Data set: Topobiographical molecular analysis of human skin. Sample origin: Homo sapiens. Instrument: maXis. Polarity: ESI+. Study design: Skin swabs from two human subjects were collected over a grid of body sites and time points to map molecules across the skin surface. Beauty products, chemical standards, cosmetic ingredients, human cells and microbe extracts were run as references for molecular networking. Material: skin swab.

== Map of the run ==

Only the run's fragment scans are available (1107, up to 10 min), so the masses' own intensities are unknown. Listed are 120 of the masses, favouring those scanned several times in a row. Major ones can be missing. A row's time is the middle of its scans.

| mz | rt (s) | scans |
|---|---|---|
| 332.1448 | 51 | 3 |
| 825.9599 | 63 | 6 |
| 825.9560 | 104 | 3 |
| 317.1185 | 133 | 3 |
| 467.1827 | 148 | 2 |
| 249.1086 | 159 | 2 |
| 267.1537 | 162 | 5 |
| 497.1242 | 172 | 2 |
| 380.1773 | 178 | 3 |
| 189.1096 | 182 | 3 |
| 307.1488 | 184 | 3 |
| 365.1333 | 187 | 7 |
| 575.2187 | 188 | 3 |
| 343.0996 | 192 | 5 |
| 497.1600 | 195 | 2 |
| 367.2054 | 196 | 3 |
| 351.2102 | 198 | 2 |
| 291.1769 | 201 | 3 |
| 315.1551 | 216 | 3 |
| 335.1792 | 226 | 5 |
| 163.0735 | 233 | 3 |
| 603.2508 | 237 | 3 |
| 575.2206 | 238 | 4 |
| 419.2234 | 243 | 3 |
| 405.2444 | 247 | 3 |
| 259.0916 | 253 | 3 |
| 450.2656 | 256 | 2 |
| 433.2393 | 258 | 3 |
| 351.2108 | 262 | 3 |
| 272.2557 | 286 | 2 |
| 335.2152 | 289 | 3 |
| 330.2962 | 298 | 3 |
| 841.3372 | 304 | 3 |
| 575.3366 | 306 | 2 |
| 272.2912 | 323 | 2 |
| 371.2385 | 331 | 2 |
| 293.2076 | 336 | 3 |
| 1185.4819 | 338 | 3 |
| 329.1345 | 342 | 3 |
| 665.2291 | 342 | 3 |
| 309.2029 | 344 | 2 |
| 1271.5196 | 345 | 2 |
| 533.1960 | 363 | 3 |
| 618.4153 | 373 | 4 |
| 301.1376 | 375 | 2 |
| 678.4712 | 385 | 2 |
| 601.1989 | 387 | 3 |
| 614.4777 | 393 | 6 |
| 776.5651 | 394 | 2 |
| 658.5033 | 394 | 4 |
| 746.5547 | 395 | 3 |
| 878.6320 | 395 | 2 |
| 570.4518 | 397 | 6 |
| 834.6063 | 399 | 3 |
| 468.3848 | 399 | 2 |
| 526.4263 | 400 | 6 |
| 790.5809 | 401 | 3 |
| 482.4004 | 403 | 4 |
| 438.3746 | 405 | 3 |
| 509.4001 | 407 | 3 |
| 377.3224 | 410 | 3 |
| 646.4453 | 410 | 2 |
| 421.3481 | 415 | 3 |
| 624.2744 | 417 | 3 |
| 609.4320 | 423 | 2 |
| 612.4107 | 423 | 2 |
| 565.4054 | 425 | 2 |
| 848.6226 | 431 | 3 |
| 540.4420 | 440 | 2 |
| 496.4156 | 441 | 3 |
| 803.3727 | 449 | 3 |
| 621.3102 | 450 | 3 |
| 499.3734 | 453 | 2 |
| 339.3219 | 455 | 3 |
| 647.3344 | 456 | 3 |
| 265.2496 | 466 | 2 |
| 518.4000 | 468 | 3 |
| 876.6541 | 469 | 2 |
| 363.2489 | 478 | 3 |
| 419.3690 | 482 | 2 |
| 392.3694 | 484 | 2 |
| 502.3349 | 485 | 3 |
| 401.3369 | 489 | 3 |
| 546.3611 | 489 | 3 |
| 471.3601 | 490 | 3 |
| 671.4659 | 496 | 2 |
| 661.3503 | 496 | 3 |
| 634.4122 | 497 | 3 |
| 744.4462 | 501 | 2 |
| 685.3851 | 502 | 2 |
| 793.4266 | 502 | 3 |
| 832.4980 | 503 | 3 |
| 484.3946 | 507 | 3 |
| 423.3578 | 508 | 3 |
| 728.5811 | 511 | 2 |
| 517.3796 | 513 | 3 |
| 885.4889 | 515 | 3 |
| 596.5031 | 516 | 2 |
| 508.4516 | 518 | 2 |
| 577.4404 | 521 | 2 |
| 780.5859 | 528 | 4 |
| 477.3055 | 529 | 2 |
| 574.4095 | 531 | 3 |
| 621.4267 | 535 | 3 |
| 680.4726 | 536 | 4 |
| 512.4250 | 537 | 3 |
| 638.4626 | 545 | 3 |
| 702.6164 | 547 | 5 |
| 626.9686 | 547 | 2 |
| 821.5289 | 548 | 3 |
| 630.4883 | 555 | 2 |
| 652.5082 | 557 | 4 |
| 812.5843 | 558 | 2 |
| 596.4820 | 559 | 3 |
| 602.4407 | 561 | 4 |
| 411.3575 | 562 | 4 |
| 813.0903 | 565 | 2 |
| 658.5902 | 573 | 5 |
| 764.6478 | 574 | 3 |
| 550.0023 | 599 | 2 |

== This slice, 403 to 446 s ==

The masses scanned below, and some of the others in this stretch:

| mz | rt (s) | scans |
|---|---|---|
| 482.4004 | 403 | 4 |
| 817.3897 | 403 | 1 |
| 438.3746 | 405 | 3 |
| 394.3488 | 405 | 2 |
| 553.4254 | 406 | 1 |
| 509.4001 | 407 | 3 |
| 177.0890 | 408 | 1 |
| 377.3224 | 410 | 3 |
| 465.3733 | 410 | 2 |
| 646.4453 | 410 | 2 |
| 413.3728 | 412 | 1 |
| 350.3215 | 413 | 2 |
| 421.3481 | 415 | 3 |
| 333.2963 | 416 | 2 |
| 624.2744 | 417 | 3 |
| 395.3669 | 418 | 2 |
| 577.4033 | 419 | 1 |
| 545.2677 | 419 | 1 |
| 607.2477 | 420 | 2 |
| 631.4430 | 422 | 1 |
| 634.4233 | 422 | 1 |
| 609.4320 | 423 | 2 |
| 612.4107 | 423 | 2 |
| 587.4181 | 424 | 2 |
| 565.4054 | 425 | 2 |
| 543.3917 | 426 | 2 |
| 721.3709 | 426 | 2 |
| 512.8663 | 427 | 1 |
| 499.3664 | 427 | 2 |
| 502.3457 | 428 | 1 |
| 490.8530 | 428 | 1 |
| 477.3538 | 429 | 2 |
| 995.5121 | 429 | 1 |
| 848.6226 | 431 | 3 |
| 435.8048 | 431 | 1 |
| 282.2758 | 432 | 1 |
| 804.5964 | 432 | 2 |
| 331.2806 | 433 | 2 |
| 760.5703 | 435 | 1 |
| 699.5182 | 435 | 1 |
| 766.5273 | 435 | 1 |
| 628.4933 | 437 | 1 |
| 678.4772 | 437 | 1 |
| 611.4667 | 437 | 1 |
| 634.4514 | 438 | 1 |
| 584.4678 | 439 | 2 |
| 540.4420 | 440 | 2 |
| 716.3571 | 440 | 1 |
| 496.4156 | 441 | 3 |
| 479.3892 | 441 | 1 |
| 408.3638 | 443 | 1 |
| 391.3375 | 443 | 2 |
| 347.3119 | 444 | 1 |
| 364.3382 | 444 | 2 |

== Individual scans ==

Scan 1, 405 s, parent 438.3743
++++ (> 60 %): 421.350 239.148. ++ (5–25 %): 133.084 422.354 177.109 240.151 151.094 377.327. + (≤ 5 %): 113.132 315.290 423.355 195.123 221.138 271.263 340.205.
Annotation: Tentative composition C23H52NO6+. (p = 0.53).
Peak assignments: 421.350 = C23H49O6+ (loss of NH3) | 377.327 = C21H45O5+ (loss of C2H7NO) | 239.148 = C10H23O6+ | 195.123 = C8H19O5+ | 151.094 = C6H15O4+ | 113.132 = C8H17+
Chance of each structure for C23H48O6 [M+NH4]+: 0.22 2-[2-[2-[2-(2-tridecoxyethoxy)ethoxy]ethoxy]ethoxy]ethanol, CCCCCCCCCCCCCOCCOCCOCCOCCOCCO | 0.78 not listed

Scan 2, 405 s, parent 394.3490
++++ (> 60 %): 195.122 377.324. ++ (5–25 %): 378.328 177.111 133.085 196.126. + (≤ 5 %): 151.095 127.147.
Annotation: Tentative composition C21H48NO5+. (p = 0.85). Likely class: Organooxygen compounds.
Peak assignments: 377.324 = C21H45O5+ (loss of NH3) | 195.122 = C8H19O5+ | 151.095 = C6H15O4+ | 127.147 = C9H19+
Chance of each structure for C21H44O5 [M+NH4]+: 0.11 2-[2-[2-(2-tridecoxyethoxy)ethoxy]ethoxy]ethanol, CCCCCCCCCCCCCOCCOCCOCCOCCO | 0.89 not listed

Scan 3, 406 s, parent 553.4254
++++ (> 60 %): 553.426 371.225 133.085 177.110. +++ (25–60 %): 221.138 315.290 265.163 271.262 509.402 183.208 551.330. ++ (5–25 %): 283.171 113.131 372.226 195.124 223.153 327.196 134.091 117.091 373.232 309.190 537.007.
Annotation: Tentative composition C29H61O9+. A better scan would help confirm this. (p = 0.74).
Peak assignments: 553.426 = precursor | 509.402 = C27H57O8+ (loss of C2H4O) | 371.225 = C16H35O9+ | 327.196 = C14H31O8+ | 315.290 = C19H39O3+ | 309.190 = C14H29O7+ | 271.262 = C17H35O2+ | 265.163 = C12H25O6+ | 223.153 = C10H23O5+ | 221.138 = C10H21O5+ | 183.208 = C13H27+ | 177.110 = C8H17O4+ | 133.085 = C6H13O3+ | 117.091 = C6H13O2+ | 113.131 = C8H17+

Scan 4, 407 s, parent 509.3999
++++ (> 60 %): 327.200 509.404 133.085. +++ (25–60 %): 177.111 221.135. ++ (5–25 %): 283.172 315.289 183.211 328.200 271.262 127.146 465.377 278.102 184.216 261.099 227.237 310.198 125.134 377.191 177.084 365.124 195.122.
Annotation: C27H57O8+; most likely C27H56O8 as [M+H]+. No structure assigned. A better scan would help confirm this. (p = 0.78).
Peak assignments: 509.404 = precursor | 465.377 = C25H53O7+ (loss of C2H4O) | 327.200 = C14H31O8+ | 315.289 = C19H39O3+ | 283.172 = C12H27O7+ | 271.262 = C17H35O2+ | 227.237 = C15H31O+ | 195.122 = C8H19O5+ | 183.211 = C13H27+ | 127.146 = C9H19+ | 125.134 = C9H17+
Chance of each structure for C27H56O8 [M+H]+: 0.20 CCCCCCCCCCCCCOCCOCCOCCOCCOCCOCCOCCO | 0.08 CC(C)CCCCCCCCCCOCCOCCOCCOCCOCCOCCOCCO | 0.72 not listed

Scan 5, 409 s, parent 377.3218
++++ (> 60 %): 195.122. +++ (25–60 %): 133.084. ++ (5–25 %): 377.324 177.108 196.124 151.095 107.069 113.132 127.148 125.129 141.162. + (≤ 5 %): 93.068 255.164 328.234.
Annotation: Tentative composition C21H45O5+. (p = 0.69).
Peak assignments: 377.324 = precursor | 195.122 = C8H19O5+ | 151.095 = C6H15O4+ | 141.162 = C10H21+ | 127.148 = C9H19+ | 113.132 = C8H17+ | 107.069 = C4H11O3+ | 93.068 = C7H9+
Chance of each structure for C21H44O5 [M+H]+: 0.13 2-[2-[2-(2-tridecoxyethoxy)ethoxy]ethoxy]ethanol, CCCCCCCCCCCCCOCCOCCOCCOCCO | 0.87 not listed

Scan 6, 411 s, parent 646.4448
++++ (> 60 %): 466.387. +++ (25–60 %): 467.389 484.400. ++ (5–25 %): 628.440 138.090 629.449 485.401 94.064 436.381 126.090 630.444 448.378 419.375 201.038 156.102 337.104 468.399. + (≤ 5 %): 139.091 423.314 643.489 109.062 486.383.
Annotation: Tentatively the lipid HexCer 28:2;O4 (C34H63NO10, [M+H]+). A better scan would help confirm this. (p = 0.64).
Peak assignments: 628.440 = C34H62NO9+ (loss of H2O) | 484.400 = C28H54NO5+ | 468.399 = C28H54NO4+ | 466.387 = C28H52NO4+ | 448.378 = C28H50NO3+ | 436.381 = C27H50NO3+ | 201.038 = C8H9O6+ | 156.102 = C8H14NO2+ | 138.090 = C8H12NO+ | 126.090 = C7H12NO+ | 109.062 = C7H9O+ | 94.064 = C6H8N+

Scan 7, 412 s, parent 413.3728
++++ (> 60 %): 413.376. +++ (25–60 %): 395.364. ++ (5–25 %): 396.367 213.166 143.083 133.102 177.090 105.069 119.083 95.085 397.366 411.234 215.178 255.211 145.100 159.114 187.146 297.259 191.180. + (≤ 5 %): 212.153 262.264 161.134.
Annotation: Tentative composition C29H49O+. A better scan would help confirm this. (p = 0.81).
Peak assignments: 413.376 = precursor | 395.364 = C29H47+ (loss of H2O) | 297.259 = C22H33+ | 255.211 = C19H27+ | 215.178 = C16H23+ | 191.180 = C14H23+ | 187.146 = C14H19+ | 159.114 = C12H15+ | 145.100 = C11H13+ | 143.083 = C11H11+ | 133.102 = C10H13+ | 105.069 = C8H9+ | 95.085 = C7H11+

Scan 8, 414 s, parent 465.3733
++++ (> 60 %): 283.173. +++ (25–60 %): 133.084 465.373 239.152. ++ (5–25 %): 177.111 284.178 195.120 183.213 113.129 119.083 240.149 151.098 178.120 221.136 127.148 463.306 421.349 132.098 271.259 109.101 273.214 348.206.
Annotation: Tentative composition C25H53O7+. A better scan would help confirm this. (p = 0.73).
Peak assignments: 465.373 = precursor | 421.349 = C23H49O6+ (loss of C2H4O) | 283.173 = C12H27O7+ | 271.259 = C17H35O2+ | 195.120 = C8H19O5+ | 127.148 = C9H19+ | 119.083 = C9H11+ | 109.101 = C8H13+
Chance of each structure for C25H52O7 [M+H]+: 0.23 CCCCCCCCCCCCCOCCOCCOCCOCCOCCOCCO | 0.06 CCCCCCCCC(CCCC)OCCOCCOCCOCCOCCOCCO | 0.06 CCCCCCCC(CCCCC)OCCOCCOCCOCCOCCOCCO | 0.03 CC(C)CCCCCCCCCCOCCOCCOCCOCCOCCOCCO | 0.03 CCCCCCC(CCCCC)COCCOCCOCCOCCOCCOCCO | 0.59 not listed

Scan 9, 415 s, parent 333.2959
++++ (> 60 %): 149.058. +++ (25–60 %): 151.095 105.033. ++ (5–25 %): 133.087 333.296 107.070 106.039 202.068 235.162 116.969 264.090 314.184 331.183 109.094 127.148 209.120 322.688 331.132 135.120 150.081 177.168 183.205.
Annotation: Tentative composition C19H41O4+. A better scan would help confirm this.

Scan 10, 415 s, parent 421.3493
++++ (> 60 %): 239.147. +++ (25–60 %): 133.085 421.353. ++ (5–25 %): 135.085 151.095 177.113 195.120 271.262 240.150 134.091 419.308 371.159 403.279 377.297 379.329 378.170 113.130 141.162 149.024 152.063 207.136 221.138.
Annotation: C23H49O6+; most likely C23H48O6 as [M+H]+. No structure assigned. A better scan would help confirm this. (p = 0.88).
Peak assignments: 421.353 = precursor | 271.262 = C17H35O2+ | 239.147 = C10H23O6+ | 207.136 = C13H19O2+ | 195.120 = C8H19O5+ | 151.095 = C6H15O4+ | 141.162 = C10H21+ | 113.130 = C8H17+
Chance of each structure for C23H48O6 [M+H]+: 0.13 2-[2-[2-[2-(2-tridecoxyethoxy)ethoxy]ethoxy]ethoxy]ethanol, CCCCCCCCCCCCCOCCOCCOCCOCCOCCO | 0.04 CC(C)CCCCCCCCCCOCCOCCOCCOCCOCCO | 0.83 not listed

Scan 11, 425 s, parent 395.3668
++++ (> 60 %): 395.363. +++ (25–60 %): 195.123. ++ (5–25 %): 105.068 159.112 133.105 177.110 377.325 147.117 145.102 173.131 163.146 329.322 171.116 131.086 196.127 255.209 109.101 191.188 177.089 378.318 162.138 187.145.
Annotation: Tentative composition C29H47+. A better scan would help confirm this.

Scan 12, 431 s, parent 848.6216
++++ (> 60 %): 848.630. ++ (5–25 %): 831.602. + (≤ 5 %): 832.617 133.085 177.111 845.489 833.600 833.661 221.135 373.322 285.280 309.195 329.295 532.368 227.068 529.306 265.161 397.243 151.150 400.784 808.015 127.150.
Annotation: Tentatively CCCCCCCCCCCCCCOCCOCCOCCOCCOCCOCCOCCOCCOCCOCCOCCOCCOCCOCCO or a related isomer (C42H86O15, [M+NH4]+). A better scan would help confirm this. (p = 0.50).
Peak assignments: 848.630 = precursor | 831.602 = C42H87O15+ (loss of NH3) | 397.243 = C18H37O9+ | 285.280 = C18H37O2+ | 265.161 = C12H25O6+ | 227.068 = C14H11O3+ | 221.135 = C10H21O5+ | 177.111 = C8H17O4+ | 133.085 = C6H13O3+
Chance of each structure for C42H86O15 [M+NH4]+: 0.36 CCCCCCCCCCCCCCOCCOCCOCCOCCOCCOCCOCCOCCOCCOCCOCCOCCOCCOCCO | 0.64 not listed

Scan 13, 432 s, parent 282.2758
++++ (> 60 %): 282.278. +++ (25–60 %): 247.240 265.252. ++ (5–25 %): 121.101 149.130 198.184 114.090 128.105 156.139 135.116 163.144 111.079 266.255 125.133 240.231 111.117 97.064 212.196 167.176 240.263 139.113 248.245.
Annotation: Likely the lipid FA 18:1 amide (C18H35NO, [M+H]+). (p = 0.75).
Peak assignments: 282.278 = precursor | 265.252 = C18H33O+ (loss of NH3) | 247.240 = C18H31+ (loss of H2O + NH3) | 240.231 = C15H30NO+ (loss of C3H6) | 198.184 = C12H24NO+ (loss of C6H12) | 156.139 = C9H18NO+ | 149.130 = C11H17+ | 135.116 = C10H15+ | 128.105 = C7H14NO+ | 125.133 = C9H17+ | 121.101 = C9H13+ | 114.090 = C6H12NO+ | 111.117 = C8H15+ | 111.079 = C7H11O+ | 97.064 = C6H9O+

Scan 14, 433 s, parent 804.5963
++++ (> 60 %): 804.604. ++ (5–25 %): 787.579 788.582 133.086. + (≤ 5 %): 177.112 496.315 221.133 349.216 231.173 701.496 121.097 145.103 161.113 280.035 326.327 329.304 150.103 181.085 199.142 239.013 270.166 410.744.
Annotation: C40H86NO14+; most likely C40H82O14 as [M+NH4]+. No structure assigned. A better scan would help confirm this. (p = 0.74).
Peak assignments: 804.604 = precursor | 787.579 = C40H83O14+ (loss of NH3) | 701.496 = C35H73O13+ | 329.304 = C20H41O3+ | 270.166 = C14H24NO4+ | 231.173 = C16H23O+ | 221.133 = C17H17+ | 181.085 = C10H13O3+ | 177.112 = C8H17O4+ | 133.086 = C6H13O3+
Chance of each structure for C40H82O14 [M+NH4]+: 0.30 CCCCCCCCCCCCCCOCCOCCOCCOCCOCCOCCOCCOCCOCCOCCOCCOCCOCCO | 0.70 not listed

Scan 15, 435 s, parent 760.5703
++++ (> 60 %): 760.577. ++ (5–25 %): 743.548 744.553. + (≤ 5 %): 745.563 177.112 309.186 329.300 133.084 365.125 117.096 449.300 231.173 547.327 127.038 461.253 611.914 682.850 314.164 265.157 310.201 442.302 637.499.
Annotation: Tentative composition C38H82NO13+. A better scan would help confirm this.

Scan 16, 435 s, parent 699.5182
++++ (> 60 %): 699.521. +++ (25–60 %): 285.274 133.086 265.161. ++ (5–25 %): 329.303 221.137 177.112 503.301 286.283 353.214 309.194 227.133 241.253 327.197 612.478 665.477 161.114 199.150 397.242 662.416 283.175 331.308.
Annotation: Tentative composition C36H75O12+. Another ion of the same compound would help confirm this. (p = 0.75).
Peak assignments: 699.521 = precursor | 665.477 = C35H69O11+ | 503.301 = C22H47O12+ | 397.242 = C18H37O9+ | 353.214 = C16H33O8+ | 329.303 = C20H41O3+ | 285.274 = C18H37O2+ | 283.175 = C12H27O7+ | 265.161 = C12H25O6+ | 241.253 = C16H33O+ | 221.137 = C10H21O5+ | 177.112 = C8H17O4+ | 133.086 = C6H13O3+

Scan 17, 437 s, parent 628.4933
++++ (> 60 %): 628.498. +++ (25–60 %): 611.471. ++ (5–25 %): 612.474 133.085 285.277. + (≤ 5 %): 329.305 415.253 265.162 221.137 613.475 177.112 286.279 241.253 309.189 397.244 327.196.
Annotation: Tentatively CCCCCCCCCCCCCCOCCOCCOCCOCCOCCOCCOCCOCCOCCO or a related isomer (C32H66O10, [M+NH4]+). (p = 0.52). Likely class: Organooxygen compounds.
Peak assignments: 628.498 = precursor | 611.471 = C32H67O10+ (loss of NH3) | 415.253 = C18H39O10+ | 329.305 = C20H41O3+ | 309.189 = C14H29O7+ | 285.277 = C18H37O2+ | 265.162 = C12H25O6+ | 241.253 = C16H33O+ | 221.137 = C10H21O5+ | 177.112 = C8H17O4+ | 133.085 = C6H13O3+

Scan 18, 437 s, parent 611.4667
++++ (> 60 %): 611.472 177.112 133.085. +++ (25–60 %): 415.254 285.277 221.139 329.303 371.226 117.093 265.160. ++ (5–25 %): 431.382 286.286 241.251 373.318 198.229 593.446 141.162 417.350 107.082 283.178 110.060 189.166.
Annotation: Appears at about the same time as scan 17, and together they fit one molecule, C32H66O10, as [M+NH4]+ there and [M+H]+ here. That would make the ion C32H67O10+.
Peak assignments: 611.472 = precursor | 431.382 = C29H51O2+ | 415.254 = C18H39O10+ | 371.226 = C16H35O9+ | 329.303 = C20H41O3+ | 285.277 = C18H37O2+ | 241.251 = C16H33O+ | 221.139 = C10H21O5+ | 177.112 = C8H17O4+ | 141.162 = C10H21+ | 133.085 = C6H13O3+
Chance of each structure for C32H66O10 [M+H]+: 0.24 CCCCCCCCCCCCCCOCCOCCOCCOCCOCCOCCOCCOCCOCCO | 0.03 CC(C)(C)OCCCCCCCCCCCCOCCOCCOCCOCCOCCOCCOCCOCCO | 0.73 not listed

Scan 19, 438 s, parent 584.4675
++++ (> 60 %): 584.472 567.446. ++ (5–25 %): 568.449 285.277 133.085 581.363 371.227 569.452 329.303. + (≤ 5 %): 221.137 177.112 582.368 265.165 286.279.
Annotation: Tentatively CCCCCCCCCCCCCCOCCOCCOCCOCCOCCOCCOCCOCCO or a related isomer (C30H62O9, [M+NH4]+). (p = 0.51). Likely class: Organooxygen compounds.
Peak assignments: 584.472 = precursor | 567.446 = C30H63O9+ (loss of NH3) | 371.227 = C16H35O9+ | 285.277 = C18H37O2+ | 265.165 = C12H25O6+ | 221.137 = C10H21O5+ | 177.112 = C8H17O4+ | 133.085 = C6H13O3+

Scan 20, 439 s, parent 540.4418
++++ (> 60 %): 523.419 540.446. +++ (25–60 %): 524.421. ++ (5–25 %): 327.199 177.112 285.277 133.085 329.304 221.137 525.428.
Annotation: Tentatively CCCCCCCCCCCCCCOCCOCCOCCOCCOCCOCCOCCO or a related isomer (C28H58O8, [M+NH4]+). (p = 0.65).
Peak assignments: 540.446 = precursor | 523.419 = C28H59O8+ (loss of NH3) | 327.199 = C14H31O8+ | 285.277 = C18H37O2+

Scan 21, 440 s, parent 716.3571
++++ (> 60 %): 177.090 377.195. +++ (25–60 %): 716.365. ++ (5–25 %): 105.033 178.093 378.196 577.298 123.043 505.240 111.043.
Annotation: Tentative composition C38H54NO12+. Another ion of the same compound would help confirm this. (p = 0.55).
Peak assignments: 716.365 = precursor | 577.298 = C31H45O10+ | 505.240 = C27H37O9+ | 377.195 = C21H29O6+ | 177.090 = C11H13O2+ | 123.043 = C7H7O2+ | 111.043 = C6H7O2+ | 105.033 = C7H5O+

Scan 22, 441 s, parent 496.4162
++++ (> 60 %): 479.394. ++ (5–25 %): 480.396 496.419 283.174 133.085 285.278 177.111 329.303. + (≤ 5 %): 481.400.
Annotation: Tentatively 3,6,9,12,15,18-Hexaoxadotriacontan-1-ol, CCCCCCCCCCCCCCOCCOCCOCCOCCOCCOCCO or a related isomer (C26H54O7, [M+NH4]+). (p = 0.67). Likely class: Organooxygen compounds.
Peak assignments: 496.419 = precursor | 479.394 = C26H55O7+ (loss of NH3) | 283.174 = C12H27O7+

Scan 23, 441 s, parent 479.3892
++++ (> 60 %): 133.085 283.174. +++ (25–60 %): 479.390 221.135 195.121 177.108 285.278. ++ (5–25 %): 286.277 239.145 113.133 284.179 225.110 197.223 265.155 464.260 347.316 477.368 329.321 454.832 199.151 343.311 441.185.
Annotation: Appears at about the same time as scan 22, and together they fit one molecule, C26H54O7, as [M+NH4]+ there and [M+H]+ here. That would make the ion C26H55O7+.
Peak assignments: 479.390 = precursor | 347.316 = C20H43O4+ | 329.321 = C24H41+ | 285.278 = C18H37O2+ | 283.174 = C12H27O7+ | 239.145 = C10H23O6+ | 221.135 = C10H21O5+ | 195.121 = C8H19O5+ | 113.133 = C8H17+
Chance of each structure for C26H54O7 [M+H]+: 0.24 3,6,9,12,15,18-Hexaoxadotriacontan-1-ol, CCCCCCCCCCCCCCOCCOCCOCCOCCOCCOCCO | 0.05 CCCCCCCCCCCCCCC(O)COCCOCCOCCOCCOCCO | 0.03 CC(C)(C)OCCCCCCCCCCCCOCCOCCOCCOCCOCCO | 0.68 not listed

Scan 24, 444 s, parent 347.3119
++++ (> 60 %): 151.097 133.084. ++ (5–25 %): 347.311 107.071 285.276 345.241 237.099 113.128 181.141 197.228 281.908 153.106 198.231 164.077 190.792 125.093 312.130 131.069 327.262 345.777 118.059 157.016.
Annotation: C20H43O4+; most likely C20H42O4 as [M+H]+. No structure assigned. A better scan would help confirm this. (p = 0.76).
Peak assignments: 347.311 = precursor | 285.276 = C18H37O2+ (loss of C2H6O2) | 151.097 = C6H15O4+ | 131.069 = C6H11O3+ | 107.071 = C4H11O3+
Chance of each structure for C20H42O4 [M+H]+: 0.49 2-[2-(2-tetradecoxyethoxy)ethoxy]ethanol, CCCCCCCCCCCCCCOCCOCCOCCO | 0.51 not listed

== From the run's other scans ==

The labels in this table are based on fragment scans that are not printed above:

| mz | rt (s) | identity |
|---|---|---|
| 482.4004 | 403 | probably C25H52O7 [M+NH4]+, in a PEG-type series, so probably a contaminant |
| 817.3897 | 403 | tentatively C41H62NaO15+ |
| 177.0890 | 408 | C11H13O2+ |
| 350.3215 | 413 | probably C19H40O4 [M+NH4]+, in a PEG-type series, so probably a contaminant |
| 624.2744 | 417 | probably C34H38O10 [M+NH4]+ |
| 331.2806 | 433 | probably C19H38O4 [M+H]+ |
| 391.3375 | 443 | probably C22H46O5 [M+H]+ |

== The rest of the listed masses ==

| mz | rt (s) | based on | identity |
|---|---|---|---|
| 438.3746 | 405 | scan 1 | tentatively C23H52NO6+, in a PEG-type series, so probably a contaminant |
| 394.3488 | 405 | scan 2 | tentatively C21H48NO5+, in a PEG-type series, so probably a contaminant |
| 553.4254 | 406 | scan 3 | tentatively C29H61O9+, in a PEG-type series, so probably a contaminant |
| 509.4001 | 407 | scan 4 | probably C27H56O8 [M+H]+, in a PEG-type series, so probably a contaminant |
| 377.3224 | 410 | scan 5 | tentatively C21H45O5+, in a PEG-type series, so probably a contaminant |
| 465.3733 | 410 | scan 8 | tentatively C25H53O7+, in a PEG-type series, so probably a contaminant |
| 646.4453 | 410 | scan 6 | tentatively HexCer 28:2;O4, C34H63NO10 [M+H]+ |
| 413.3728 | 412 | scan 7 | tentatively C29H49O+ |
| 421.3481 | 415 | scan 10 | probably C23H48O6 [M+H]+, in a PEG-type series, so probably a contaminant |
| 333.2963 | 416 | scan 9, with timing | probably [M+H]+ of the molecule that gives 350.3215 (C19H40O4), in a PEG-type series, so probably a contaminant |
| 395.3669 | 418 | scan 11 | tentatively C29H47+ |
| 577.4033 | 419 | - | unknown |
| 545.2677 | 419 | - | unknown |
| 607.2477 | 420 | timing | probably [M+H]+ of the molecule that gives 624.2744 (C34H38O10) |
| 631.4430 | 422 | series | probably an ethoxylated polymer, one of a series with steps of C2H4O |
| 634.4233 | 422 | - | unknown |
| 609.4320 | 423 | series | probably an ethoxylated polymer, one of a series with steps of C2H4O |
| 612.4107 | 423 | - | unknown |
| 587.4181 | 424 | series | probably an ethoxylated polymer, one of a series with steps of C2H4O |
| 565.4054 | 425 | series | probably an ethoxylated polymer, one of a series with steps of C2H4O |
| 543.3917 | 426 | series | probably an ethoxylated polymer, one of a series with steps of C2H4O |
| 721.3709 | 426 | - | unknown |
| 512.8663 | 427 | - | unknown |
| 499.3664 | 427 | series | probably an ethoxylated polymer, one of a series with steps of C2H4O |
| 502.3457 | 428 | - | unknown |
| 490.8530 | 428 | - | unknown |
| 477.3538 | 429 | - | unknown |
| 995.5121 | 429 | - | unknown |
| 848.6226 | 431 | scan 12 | tentatively CCCCCCCCCCCCCCOCCOCCOCCOCCOCCOCCOCCOCCOCCOCCOCCOCCOCCOCCO or an isomer, C42H86O15 [M+NH4]+, usually a lab contaminant |
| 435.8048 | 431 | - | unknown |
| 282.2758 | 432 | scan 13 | likely FA 18:1 amide, C18H35NO [M+H]+, usually a lab contaminant |
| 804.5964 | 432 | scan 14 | probably C40H82O14 [M+NH4]+ |
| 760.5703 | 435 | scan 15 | tentatively C38H82NO13+ |
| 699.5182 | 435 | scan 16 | tentatively C36H75O12+ |
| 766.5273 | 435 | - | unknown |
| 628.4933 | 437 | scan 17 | tentatively CCCCCCCCCCCCCCOCCOCCOCCOCCOCCOCCOCCOCCOCCO or an isomer, C32H66O10 [M+NH4]+, usually a lab contaminant |
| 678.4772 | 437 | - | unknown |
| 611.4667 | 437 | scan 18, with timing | probably [M+H]+ of the molecule that gives 628.4933 (tentatively CCCCCCCCCCCCCCOCCOCCOCCOCCOCCOCCOCCOCCOCCO or an isomer), usually a lab contaminant |
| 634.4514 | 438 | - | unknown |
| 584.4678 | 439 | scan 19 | tentatively CCCCCCCCCCCCCCOCCOCCOCCOCCOCCOCCOCCOCCO or an isomer, C30H62O9 [M+NH4]+, usually a lab contaminant |
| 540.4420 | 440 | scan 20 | tentatively CCCCCCCCCCCCCCOCCOCCOCCOCCOCCOCCOCCO or an isomer, C28H58O8 [M+NH4]+, usually a lab contaminant |
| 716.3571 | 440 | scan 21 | tentatively C38H54NO12+ |
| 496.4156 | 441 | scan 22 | tentatively 3,6,9,12,15,18-Hexaoxadotriacontan-1-ol or an isomer, C26H54O7 [M+NH4]+, usually a lab contaminant |
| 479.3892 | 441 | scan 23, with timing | probably [M+H]+ of the molecule that gives 496.4156 (tentatively 3,6,9,12,15,18-Hexaoxadotriacontan-1-ol or an isomer), usually a lab contaminant |
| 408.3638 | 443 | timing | probably [M+NH4]+ of the molecule that gives 391.3375 (C22H46O5) |
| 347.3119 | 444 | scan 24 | probably C20H42O4 [M+H]+ |
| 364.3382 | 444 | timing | probably [M+NH4]+ of the molecule that gives 347.3119 (C20H42O4) |

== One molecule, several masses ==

- At 413 s, 2 masses probably come from one molecule, C19H40O4, in a PEG-type series, so probably a contaminant: 350.3215 [M+NH4]+ and 333.2963 [M+H]+.
- At 417 s, 2 masses probably come from one molecule, C34H38O10: 624.2744 [M+NH4]+ and 607.2477 [M+H]+.
- At 437 s, 2 masses probably come from one molecule, tentatively CCCCCCCCCCCCCCOCCOCCOCCOCCOCCOCCOCCOCCOCCO or an isomer (C32H66O10), usually a lab contaminant: 628.4933 [M+NH4]+ and 611.4667 [M+H]+.
- At 441 s, 2 masses probably come from one molecule, tentatively 3,6,9,12,15,18-Hexaoxadotriacontan-1-ol or an isomer (C26H54O7), usually a lab contaminant: 496.4156 [M+NH4]+ and 479.3892 [M+H]+.
- At 443 s, 2 masses probably come from one molecule, C22H46O5: 391.3375 [M+H]+ and 408.3638 [M+NH4]+.
- At 444 s, 2 masses probably come from one molecule, C20H42O4: 347.3119 [M+H]+ and 364.3382 [M+NH4]+.